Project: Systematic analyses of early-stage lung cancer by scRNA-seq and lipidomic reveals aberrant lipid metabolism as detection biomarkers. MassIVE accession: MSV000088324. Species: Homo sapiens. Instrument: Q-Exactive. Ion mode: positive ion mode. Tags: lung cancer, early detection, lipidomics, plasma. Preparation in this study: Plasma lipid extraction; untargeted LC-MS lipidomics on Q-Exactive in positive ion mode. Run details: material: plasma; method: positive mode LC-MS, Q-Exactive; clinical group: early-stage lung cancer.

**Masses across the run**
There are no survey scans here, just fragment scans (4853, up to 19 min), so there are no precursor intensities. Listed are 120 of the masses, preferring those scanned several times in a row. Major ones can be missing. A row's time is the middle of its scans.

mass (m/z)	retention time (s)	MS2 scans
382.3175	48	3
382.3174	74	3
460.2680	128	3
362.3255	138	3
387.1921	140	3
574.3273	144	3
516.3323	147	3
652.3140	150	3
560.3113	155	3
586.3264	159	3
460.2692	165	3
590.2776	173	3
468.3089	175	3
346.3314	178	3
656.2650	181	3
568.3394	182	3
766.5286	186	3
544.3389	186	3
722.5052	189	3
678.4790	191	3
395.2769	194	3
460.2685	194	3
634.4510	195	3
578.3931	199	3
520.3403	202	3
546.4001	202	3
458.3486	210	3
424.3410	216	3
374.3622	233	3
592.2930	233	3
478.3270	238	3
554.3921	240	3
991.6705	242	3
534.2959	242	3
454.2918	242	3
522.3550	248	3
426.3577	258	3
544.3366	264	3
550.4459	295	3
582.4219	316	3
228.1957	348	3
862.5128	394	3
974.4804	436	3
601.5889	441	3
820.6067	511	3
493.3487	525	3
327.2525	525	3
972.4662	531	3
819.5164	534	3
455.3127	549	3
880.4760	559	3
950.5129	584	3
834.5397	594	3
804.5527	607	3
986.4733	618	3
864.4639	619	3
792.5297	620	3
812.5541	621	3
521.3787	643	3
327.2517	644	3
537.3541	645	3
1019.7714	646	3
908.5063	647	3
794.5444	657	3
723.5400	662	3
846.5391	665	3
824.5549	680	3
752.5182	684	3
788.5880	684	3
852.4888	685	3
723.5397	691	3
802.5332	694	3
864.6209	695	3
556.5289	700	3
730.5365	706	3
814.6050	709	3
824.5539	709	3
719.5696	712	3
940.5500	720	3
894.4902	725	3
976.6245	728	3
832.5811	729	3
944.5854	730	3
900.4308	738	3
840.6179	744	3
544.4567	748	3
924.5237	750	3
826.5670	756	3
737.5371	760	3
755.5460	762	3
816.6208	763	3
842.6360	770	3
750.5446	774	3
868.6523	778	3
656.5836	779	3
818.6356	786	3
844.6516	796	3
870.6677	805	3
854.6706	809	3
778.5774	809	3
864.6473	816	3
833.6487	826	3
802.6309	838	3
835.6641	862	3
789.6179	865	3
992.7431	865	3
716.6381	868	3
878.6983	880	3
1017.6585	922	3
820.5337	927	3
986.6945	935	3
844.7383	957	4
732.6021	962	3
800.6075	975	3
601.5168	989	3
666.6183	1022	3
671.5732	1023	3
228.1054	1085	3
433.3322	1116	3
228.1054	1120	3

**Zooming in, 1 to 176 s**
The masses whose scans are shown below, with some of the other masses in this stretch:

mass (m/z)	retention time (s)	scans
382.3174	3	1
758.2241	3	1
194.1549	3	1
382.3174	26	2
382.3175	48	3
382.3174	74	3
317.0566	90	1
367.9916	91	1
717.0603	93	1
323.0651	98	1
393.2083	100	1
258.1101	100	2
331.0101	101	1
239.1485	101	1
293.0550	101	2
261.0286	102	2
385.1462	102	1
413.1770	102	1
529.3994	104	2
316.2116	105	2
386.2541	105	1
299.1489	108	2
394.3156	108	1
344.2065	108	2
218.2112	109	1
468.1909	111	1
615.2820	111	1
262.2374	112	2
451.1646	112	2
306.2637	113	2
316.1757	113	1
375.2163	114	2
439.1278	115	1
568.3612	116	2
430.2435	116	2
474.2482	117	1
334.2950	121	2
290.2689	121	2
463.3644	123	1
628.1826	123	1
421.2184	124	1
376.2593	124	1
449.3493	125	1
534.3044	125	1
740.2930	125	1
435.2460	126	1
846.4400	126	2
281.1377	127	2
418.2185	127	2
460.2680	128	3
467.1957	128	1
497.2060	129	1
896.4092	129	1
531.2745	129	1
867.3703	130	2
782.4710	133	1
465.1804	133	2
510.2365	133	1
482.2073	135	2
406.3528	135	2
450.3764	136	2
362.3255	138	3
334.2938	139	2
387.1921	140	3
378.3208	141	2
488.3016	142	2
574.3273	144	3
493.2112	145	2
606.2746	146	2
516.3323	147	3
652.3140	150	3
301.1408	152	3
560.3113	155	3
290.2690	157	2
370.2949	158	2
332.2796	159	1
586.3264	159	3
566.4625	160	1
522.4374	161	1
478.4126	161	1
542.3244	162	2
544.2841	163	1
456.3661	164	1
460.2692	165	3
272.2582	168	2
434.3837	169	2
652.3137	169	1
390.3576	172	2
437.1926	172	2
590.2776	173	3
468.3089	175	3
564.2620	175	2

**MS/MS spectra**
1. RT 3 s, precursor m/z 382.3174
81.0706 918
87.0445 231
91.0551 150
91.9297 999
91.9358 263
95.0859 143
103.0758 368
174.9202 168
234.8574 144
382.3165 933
Fragments with one fitting formula: 95.0859 C7H11+, 91.0551 C7H7+, 87.0445 C4H7O2+, 81.0706 C6H9+. Formula: undetermined. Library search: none.

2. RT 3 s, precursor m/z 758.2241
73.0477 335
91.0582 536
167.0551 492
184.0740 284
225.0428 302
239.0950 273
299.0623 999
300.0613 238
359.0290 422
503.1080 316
Reads as siloxane background ion. (p = 0.95)

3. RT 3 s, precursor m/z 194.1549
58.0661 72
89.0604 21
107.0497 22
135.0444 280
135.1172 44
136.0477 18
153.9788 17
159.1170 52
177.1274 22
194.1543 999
Likely formula C12H19NO ([M+H]+, ion C12H20NO+).

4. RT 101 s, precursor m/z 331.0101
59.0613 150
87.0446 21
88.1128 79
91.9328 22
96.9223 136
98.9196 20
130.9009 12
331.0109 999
Fragments with one fitting formula: 88.1128 C5H14N+, 87.0446 C4H7O2+, 59.0613 C2H7N2+. Formula: undetermined. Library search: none.

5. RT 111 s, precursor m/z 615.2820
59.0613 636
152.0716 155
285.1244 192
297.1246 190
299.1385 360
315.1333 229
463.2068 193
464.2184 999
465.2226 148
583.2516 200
Fragments with one fitting formula: 59.0613 C2H7N2+. Formula: undetermined. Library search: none.

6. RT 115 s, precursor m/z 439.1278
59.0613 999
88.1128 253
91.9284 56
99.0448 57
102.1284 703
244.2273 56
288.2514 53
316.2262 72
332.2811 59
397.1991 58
Ion formula probably C20H24ClN2O7+. This ion alone may not settle the call. (p = 0.64).
Peaks: 59.0613 C2H7N2+; 88.1128 C5H14N+; 99.0448 C5H7O2+; 102.1284 C6H16N+

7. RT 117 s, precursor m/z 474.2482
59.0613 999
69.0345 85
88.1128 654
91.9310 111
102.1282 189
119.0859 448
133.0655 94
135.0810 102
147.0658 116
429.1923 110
Ion formula probably C26H36NO7+. This ion alone may not settle the call. (p = 0.68).
Peaks: 69.0345 C4H5O+; 88.1128 C5H14N+; 102.1282 C6H16N+; 119.0859 C9H11+; 133.0655 C9H9O+; 135.0810 C9H11O+; 147.0658 C6H11O4+; 429.1923 C24H29O7+

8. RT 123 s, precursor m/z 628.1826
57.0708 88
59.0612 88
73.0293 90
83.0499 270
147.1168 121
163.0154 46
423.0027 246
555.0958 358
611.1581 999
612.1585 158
Precursor loses NH3 to 611.1581. Candidate ion formulas, none certain: C22H34N3O18+ 0.62. Assuming C22H34N3O18+: fragments: 611.1581 C22H31N2O18+, 555.0958 C18H23N2O18+, 423.0027 C8H11N2O18+, 147.1168 C11H15+, 83.0499 C5H7O+, 73.0293 C3H5O2+, 59.0612 C2H7N2+, 57.0708 C4H9+. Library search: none.

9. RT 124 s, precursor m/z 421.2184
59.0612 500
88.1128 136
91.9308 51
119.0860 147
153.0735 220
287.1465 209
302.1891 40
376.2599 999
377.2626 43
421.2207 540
Reads as metal adduct ion. (p = 0.52)

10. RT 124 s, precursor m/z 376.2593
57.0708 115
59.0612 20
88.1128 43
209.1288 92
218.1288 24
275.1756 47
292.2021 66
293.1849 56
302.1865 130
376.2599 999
[M+H]+ of C21H33N3O3, probably CC(C)(C)C(=O)Nc1cc(NC(=O)C(C)(C)C)cc(NC(=O)C(C)(C)C)c1. (p = 0.74). Likely class: Benzene and substituted derivatives.
Peaks: 57.0708 C4H9+; 59.0612 C2H7N2+; 88.1128 C5H14N+; 209.1288 C11H17N2O2+; 218.1288 C12H16N3O+; 275.1756 C16H23N2O2+; 292.2021 C16H26N3O2+; 302.1865 C17H24N3O2+; 376.2599 C21H34N3O3+ (precursor)
Possible structures for C21H33N3O3 [M+H]+ (probability): CC(C)(C)C(=O)Nc1cc(NC(=O)C(C)(C)C)cc(NC(=O)C(C)(C)C)c1: 74%; other: 26%

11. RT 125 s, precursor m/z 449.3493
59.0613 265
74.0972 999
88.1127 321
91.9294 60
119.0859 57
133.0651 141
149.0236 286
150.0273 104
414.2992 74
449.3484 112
Fragments with one fitting formula: 119.0859 C9H11+, 88.1127 C5H14N+, 74.0972 C4H12N+, 59.0613 C2H7N2+. Candidate ion formulas, none certain: C25H45N4O3+ 0.10. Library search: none.

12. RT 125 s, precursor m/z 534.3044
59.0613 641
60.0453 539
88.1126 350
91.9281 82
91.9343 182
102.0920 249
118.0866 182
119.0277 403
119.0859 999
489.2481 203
Precursor loses C2H7N to 489.2481. Fragments with one fitting formula: 119.0859 C9H11+, 118.0866 C5H12NO2+, 88.1126 C5H14N+, 60.0453 C2H6NO+, 59.0613 C2H7N2+. Formula: undetermined. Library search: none.

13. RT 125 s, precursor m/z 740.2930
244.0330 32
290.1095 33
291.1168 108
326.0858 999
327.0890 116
Candidate ion formulas, none certain: C31H50NO19+ 0.14. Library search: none.

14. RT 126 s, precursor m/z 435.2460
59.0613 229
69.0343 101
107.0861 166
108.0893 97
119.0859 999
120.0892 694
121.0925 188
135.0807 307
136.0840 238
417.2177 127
Fragments with one fitting formula: 119.0859 C9H11+, 107.0861 C8H11+, 59.0613 C2H7N2+. Formula: undetermined. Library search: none.

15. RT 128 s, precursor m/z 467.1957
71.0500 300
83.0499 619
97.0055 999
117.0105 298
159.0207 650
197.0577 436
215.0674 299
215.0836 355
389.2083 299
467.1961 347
Candidate ion formulas, none certain: C20H37O8P2+ 0.58. The first would be C20H36O8P2 as [M+H]+. Assuming C20H37O8P2+: assigned product ions: 215.0836 C10H16O3P+, 197.0577 C6H14O5P+, 159.0207 C6H8O3P+, 97.0055 CH6O3P+, 83.0499 C5H7O+, 71.0500 C4H7O+. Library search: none.

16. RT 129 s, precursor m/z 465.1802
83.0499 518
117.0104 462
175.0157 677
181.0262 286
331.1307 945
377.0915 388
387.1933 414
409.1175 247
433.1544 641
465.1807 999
Ion formula probably C20H35O8P2+. This ion alone may not settle the call. (p = 0.70).
Peaks: 83.0499 C5H7O+; 175.0157 C6H8O4P+; 181.0262 C5H10O5P+; 377.0915 C15H23O7P2+; 409.1175 C16H27O8P2+; 433.1544 C19H31O7P2+; 465.1807 C20H35O8P2+ (precursor)

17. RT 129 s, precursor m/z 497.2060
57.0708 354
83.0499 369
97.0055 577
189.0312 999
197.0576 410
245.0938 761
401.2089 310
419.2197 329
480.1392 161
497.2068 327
Likely calcium adduct ion: CaC18H39N3O8S+. (p = 0.51)

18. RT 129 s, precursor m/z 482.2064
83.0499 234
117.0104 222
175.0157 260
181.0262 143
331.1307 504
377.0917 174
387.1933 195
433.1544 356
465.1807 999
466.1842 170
Ion formula probably C20H38NO8P2+. (p = 0.72).
Peaks: 83.0499 C5H7O+; 175.0157 C6H8O4P+; 181.0262 C5H10O5P+; 433.1544 C19H31O7P2+; 465.1807 C20H35O8P2+

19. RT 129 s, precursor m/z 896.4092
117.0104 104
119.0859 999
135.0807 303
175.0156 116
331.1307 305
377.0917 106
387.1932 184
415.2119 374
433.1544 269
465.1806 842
Fragments with one fitting formula: 119.0859 C9H11+. Formula: undetermined. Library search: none.

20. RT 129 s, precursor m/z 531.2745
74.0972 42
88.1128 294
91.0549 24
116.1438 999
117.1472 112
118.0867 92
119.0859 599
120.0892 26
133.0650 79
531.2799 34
Fragments with one fitting formula: 119.0859 C9H11+, 118.0867 C5H12NO2+, 116.1438 C7H18N+, 88.1128 C5H14N+. Formula: undetermined. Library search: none.

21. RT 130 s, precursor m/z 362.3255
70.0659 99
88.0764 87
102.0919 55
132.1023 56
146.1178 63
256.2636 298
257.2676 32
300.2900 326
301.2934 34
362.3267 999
[M+H]+ of C20H43NO4; a weak lead is CCCCCCCCCCCCN(CCOCCO)CCOCCO or something close to it. (p = 0.56). Likely class: Organonitrogen compounds.
Peaks: 70.0659 C4H8N+; 88.0764 C4H10NO+; 102.0919 C5H12NO+; 132.1023 C6H14NO2+; 146.1178 C7H16NO2+; 256.2636 C16H34NO+; 300.2900 C18H38NO2+; 362.3267 C20H44NO4+ (precursor)

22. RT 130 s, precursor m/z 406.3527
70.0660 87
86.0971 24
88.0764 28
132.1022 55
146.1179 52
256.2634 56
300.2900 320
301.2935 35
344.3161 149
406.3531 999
[M+H]+ of C22H47NO5; a weak lead is CCCCCCCCCCCCN(CCOCCO)CCOCCOCCO or something close to it. (p = 0.70). Likely class: Organonitrogen compounds.
Peaks: 70.0660 C4H8N+; 86.0971 C5H12N+; 88.0764 C4H10NO+; 132.1022 C6H14NO2+; 146.1179 C7H16NO2+; 256.2634 C16H34NO+; 300.2900 C18H38NO2+; 344.3161 C20H42NO3+; 406.3531 C22H48NO5+ (precursor)

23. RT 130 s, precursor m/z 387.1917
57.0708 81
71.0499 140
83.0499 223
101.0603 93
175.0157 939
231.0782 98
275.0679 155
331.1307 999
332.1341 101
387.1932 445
Ion formula probably C21H27N2O5+. (p = 0.75).
Peaks: 57.0708 C4H9+; 71.0499 C4H7O+; 83.0499 C5H7O+; 101.0603 C5H9O2+; 231.0782 C12H11N2O3+; 275.0679 C13H11N2O5+; 331.1307 C17H19N2O5+; 387.1932 C21H27N2O5+ (precursor)

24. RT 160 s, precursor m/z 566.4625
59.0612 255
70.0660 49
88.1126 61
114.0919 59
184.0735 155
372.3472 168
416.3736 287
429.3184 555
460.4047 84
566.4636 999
Fragments with one fitting formula: 88.1126 C5H14N+, 70.0660 C4H8N+, 59.0612 C2H7N2+. Formula: undetermined. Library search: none.

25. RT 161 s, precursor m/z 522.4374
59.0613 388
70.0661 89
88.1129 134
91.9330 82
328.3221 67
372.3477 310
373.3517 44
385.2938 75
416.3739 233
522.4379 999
Fragments with one fitting formula: 88.1129 C5H14N+, 70.0661 C4H8N+, 59.0613 C2H7N2+. Formula: undetermined. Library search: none.

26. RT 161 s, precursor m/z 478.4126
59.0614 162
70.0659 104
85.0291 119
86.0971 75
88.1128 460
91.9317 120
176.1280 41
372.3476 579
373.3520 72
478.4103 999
Fragments with one fitting formula: 88.1128 C5H14N+, 86.0971 C5H12N+, 85.0291 C4H5O2+, 70.0659 C4H8N+, 59.0614 C2H7N2+. Candidate ion formulas, none certain: C26H56NO6+ 0.10. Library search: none.

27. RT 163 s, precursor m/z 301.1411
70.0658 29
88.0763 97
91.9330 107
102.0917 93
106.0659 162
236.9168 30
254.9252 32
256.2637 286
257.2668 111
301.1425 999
Fragments with one fitting formula: 106.0659 C7H8N+, 88.0763 C4H10NO+, 70.0658 C4H8N+. Formula: undetermined. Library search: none.

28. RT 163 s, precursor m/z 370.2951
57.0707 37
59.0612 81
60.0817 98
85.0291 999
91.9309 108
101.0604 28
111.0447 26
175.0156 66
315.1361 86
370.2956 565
Likely formula C21H40NO4 ([M]+, ion C21H40NO4+). (p = 0.84). Likely class: Fatty Acyls.
Peaks: 60.0817 C3H10N+; 85.0291 C4H5O2+; 370.2956 C21H40NO4+ (precursor)

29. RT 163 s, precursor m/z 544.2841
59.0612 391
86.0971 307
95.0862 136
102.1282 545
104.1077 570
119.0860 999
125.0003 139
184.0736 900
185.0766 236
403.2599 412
Fragments with one fitting formula: 119.0860 C9H11+, 104.1077 C5H14NO+, 102.1282 C6H16N+, 95.0862 C7H11+, 86.0971 C5H12N+, 59.0612 C2H7N2+. Candidate ion formulas, none certain: C29H42N3O5S+ 0.37; C25H42N3O10+ 0.28. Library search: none.

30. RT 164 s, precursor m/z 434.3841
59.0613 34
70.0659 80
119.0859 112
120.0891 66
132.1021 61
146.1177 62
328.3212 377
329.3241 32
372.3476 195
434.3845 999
Ion formula probably C24H52NO5+. (p = 0.68).
Peaks: 70.0659 C4H8N+; 119.0859 C9H11+; 132.1021 C6H14NO2+; 146.1177 C7H16NO2+; 328.3212 C20H42NO2+; 372.3476 C22H46NO3+; 434.3845 C24H52NO5+ (precursor)
Possible structures for C24H51NO5 [M+H]+ (probability): CCCCCCCCCCCCCCN(CCOCCO)CCOCCOCCO (in silico): 22%; other: 78%

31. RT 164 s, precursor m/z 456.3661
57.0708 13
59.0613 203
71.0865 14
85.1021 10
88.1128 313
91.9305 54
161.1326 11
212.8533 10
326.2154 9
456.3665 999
Fragments with one fitting formula: 88.1128 C5H14N+, 59.0613 C2H7N2+. Formula: undetermined. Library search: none.

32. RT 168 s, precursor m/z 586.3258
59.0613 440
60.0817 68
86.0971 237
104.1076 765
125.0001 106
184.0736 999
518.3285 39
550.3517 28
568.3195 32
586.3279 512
Fragments with one fitting formula: 104.1076 C5H14NO+, 86.0971 C5H12N+, 60.0817 C3H10N+, 59.0613 C2H7N2+. Formula: undetermined. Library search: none.

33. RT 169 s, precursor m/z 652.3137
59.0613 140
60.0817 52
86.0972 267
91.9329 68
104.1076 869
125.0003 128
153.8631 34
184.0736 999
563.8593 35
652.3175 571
Fragments with one fitting formula: 104.1076 C5H14NO+, 86.0972 C5H12N+, 60.0817 C3H10N+, 59.0613 C2H7N2+. Formula: undetermined. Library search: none.

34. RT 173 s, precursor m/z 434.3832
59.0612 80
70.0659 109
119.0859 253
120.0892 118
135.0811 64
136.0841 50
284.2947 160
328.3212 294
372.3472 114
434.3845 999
Ion formula probably C24H52NO5+. (p = 0.68).
Peaks: 70.0659 C4H8N+; 119.0859 C9H11+; 135.0811 C9H11O+; 284.2947 C18H38NO+; 328.3212 C20H42NO2+; 372.3472 C22H46NO3+; 434.3845 C24H52NO5+ (precursor)
Possible structures for C24H51NO5 [M+H]+ (probability): CCCCCCCCCCCCCCN(CCOCCO)CCOCCOCCO (in silico): 22%; other: 78%

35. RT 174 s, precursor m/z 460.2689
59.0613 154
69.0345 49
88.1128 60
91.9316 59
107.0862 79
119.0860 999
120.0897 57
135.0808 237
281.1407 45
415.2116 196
Precursor loses C2H7N to 415.2116. Fragments with one fitting formula: 119.0860 C9H11+, 107.0862 C8H11+, 88.1128 C5H14N+, 59.0613 C2H7N2+. Formula: undetermined. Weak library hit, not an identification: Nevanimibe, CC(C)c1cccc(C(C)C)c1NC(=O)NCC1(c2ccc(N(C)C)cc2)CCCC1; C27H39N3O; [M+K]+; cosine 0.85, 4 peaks.

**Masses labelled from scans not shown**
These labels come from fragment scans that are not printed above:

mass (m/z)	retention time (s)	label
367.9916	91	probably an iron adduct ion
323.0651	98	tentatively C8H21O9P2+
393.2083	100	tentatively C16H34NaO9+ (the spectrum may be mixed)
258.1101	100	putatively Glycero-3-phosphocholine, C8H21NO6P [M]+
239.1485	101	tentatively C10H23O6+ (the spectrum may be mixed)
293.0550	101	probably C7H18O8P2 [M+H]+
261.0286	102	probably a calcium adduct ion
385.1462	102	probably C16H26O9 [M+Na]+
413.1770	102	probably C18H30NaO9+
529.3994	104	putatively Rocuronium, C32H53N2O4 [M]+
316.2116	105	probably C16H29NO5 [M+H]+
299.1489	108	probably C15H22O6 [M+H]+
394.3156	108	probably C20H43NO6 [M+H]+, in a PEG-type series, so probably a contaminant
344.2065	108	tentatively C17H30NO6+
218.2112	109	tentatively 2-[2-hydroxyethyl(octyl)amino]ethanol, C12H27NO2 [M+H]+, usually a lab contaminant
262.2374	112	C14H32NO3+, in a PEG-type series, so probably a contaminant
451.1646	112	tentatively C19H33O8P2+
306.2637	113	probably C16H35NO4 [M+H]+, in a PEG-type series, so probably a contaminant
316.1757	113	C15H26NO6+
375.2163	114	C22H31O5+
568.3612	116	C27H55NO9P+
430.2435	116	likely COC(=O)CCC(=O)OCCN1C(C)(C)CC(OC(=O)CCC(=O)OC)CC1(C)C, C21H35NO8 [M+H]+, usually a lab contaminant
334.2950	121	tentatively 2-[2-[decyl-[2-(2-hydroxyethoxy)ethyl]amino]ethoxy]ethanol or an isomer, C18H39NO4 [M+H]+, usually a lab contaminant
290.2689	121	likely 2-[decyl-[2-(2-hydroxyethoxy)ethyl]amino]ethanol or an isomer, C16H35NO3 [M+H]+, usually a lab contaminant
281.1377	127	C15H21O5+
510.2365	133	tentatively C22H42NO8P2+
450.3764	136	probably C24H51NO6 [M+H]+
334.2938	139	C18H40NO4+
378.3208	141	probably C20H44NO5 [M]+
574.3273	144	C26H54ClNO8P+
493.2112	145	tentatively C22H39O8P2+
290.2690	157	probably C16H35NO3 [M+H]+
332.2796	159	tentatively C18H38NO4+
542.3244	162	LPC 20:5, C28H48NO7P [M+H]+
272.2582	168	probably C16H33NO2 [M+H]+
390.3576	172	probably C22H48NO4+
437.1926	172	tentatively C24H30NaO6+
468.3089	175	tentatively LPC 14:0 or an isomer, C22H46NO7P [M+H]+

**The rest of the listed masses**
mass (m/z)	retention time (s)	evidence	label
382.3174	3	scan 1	unlabelled
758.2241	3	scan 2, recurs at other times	probably a siloxane background ion (perhaps background, or a peak's tail)
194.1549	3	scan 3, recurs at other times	probably C12H19NO [M+H]+ (perhaps background, or a peak's tail)
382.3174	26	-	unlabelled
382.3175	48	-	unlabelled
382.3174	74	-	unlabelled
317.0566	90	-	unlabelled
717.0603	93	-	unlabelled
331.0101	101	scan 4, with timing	probably [M+K]+ of the molecule that gives 293.0550 (C7H18O8P2)
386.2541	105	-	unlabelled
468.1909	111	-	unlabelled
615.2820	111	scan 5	unlabelled
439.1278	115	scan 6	tentatively C20H24ClN2O7+
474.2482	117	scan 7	tentatively C26H36NO7+
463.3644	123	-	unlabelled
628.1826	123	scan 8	unlabelled
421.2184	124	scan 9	probably a metal adduct ion
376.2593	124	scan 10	likely CC(C)(C)C(=O)Nc1cc(NC(=O)C(C)(C)C)cc(NC(=O)C(C)(C)C)c1, C21H33N3O3 [M+H]+, usually a lab contaminant
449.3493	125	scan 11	unlabelled
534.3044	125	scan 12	unlabelled
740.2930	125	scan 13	unlabelled
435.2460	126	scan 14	unlabelled
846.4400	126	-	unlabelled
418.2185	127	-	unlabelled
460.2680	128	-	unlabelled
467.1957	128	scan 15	unlabelled
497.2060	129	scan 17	probably a calcium adduct ion
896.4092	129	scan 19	unlabelled
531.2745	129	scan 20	unlabelled
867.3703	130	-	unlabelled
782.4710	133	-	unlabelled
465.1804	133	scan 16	tentatively C20H35O8P2+
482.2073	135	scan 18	tentatively C20H38NO8P2+
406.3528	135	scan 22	tentatively CCCCCCCCCCCCN(CCOCCO)CCOCCOCCO or an isomer, C22H47NO5 [M+H]+, usually a lab contaminant
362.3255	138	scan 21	tentatively CCCCCCCCCCCCN(CCOCCO)CCOCCO or an isomer, C20H43NO4 [M+H]+, usually a lab contaminant
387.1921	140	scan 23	tentatively C21H27N2O5+
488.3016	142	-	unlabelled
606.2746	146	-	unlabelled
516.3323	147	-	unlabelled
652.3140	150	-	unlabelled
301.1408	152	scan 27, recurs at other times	unlabelled (perhaps background, or a peak's tail)
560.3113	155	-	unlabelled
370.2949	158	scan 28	probably C21H40NO4 [M]+
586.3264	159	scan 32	unlabelled
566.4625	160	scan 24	unlabelled
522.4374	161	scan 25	unlabelled
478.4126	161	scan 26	unlabelled
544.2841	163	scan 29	unlabelled
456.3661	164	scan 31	unlabelled
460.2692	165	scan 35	unlabelled
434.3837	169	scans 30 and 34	tentatively C24H52NO5+
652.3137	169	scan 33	unlabelled
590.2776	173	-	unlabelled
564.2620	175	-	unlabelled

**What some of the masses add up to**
- At 101 s, 2 masses probably come from one molecule, C7H18O8P2: 293.0550 [M+H]+ and 331.0101 [M+K]+.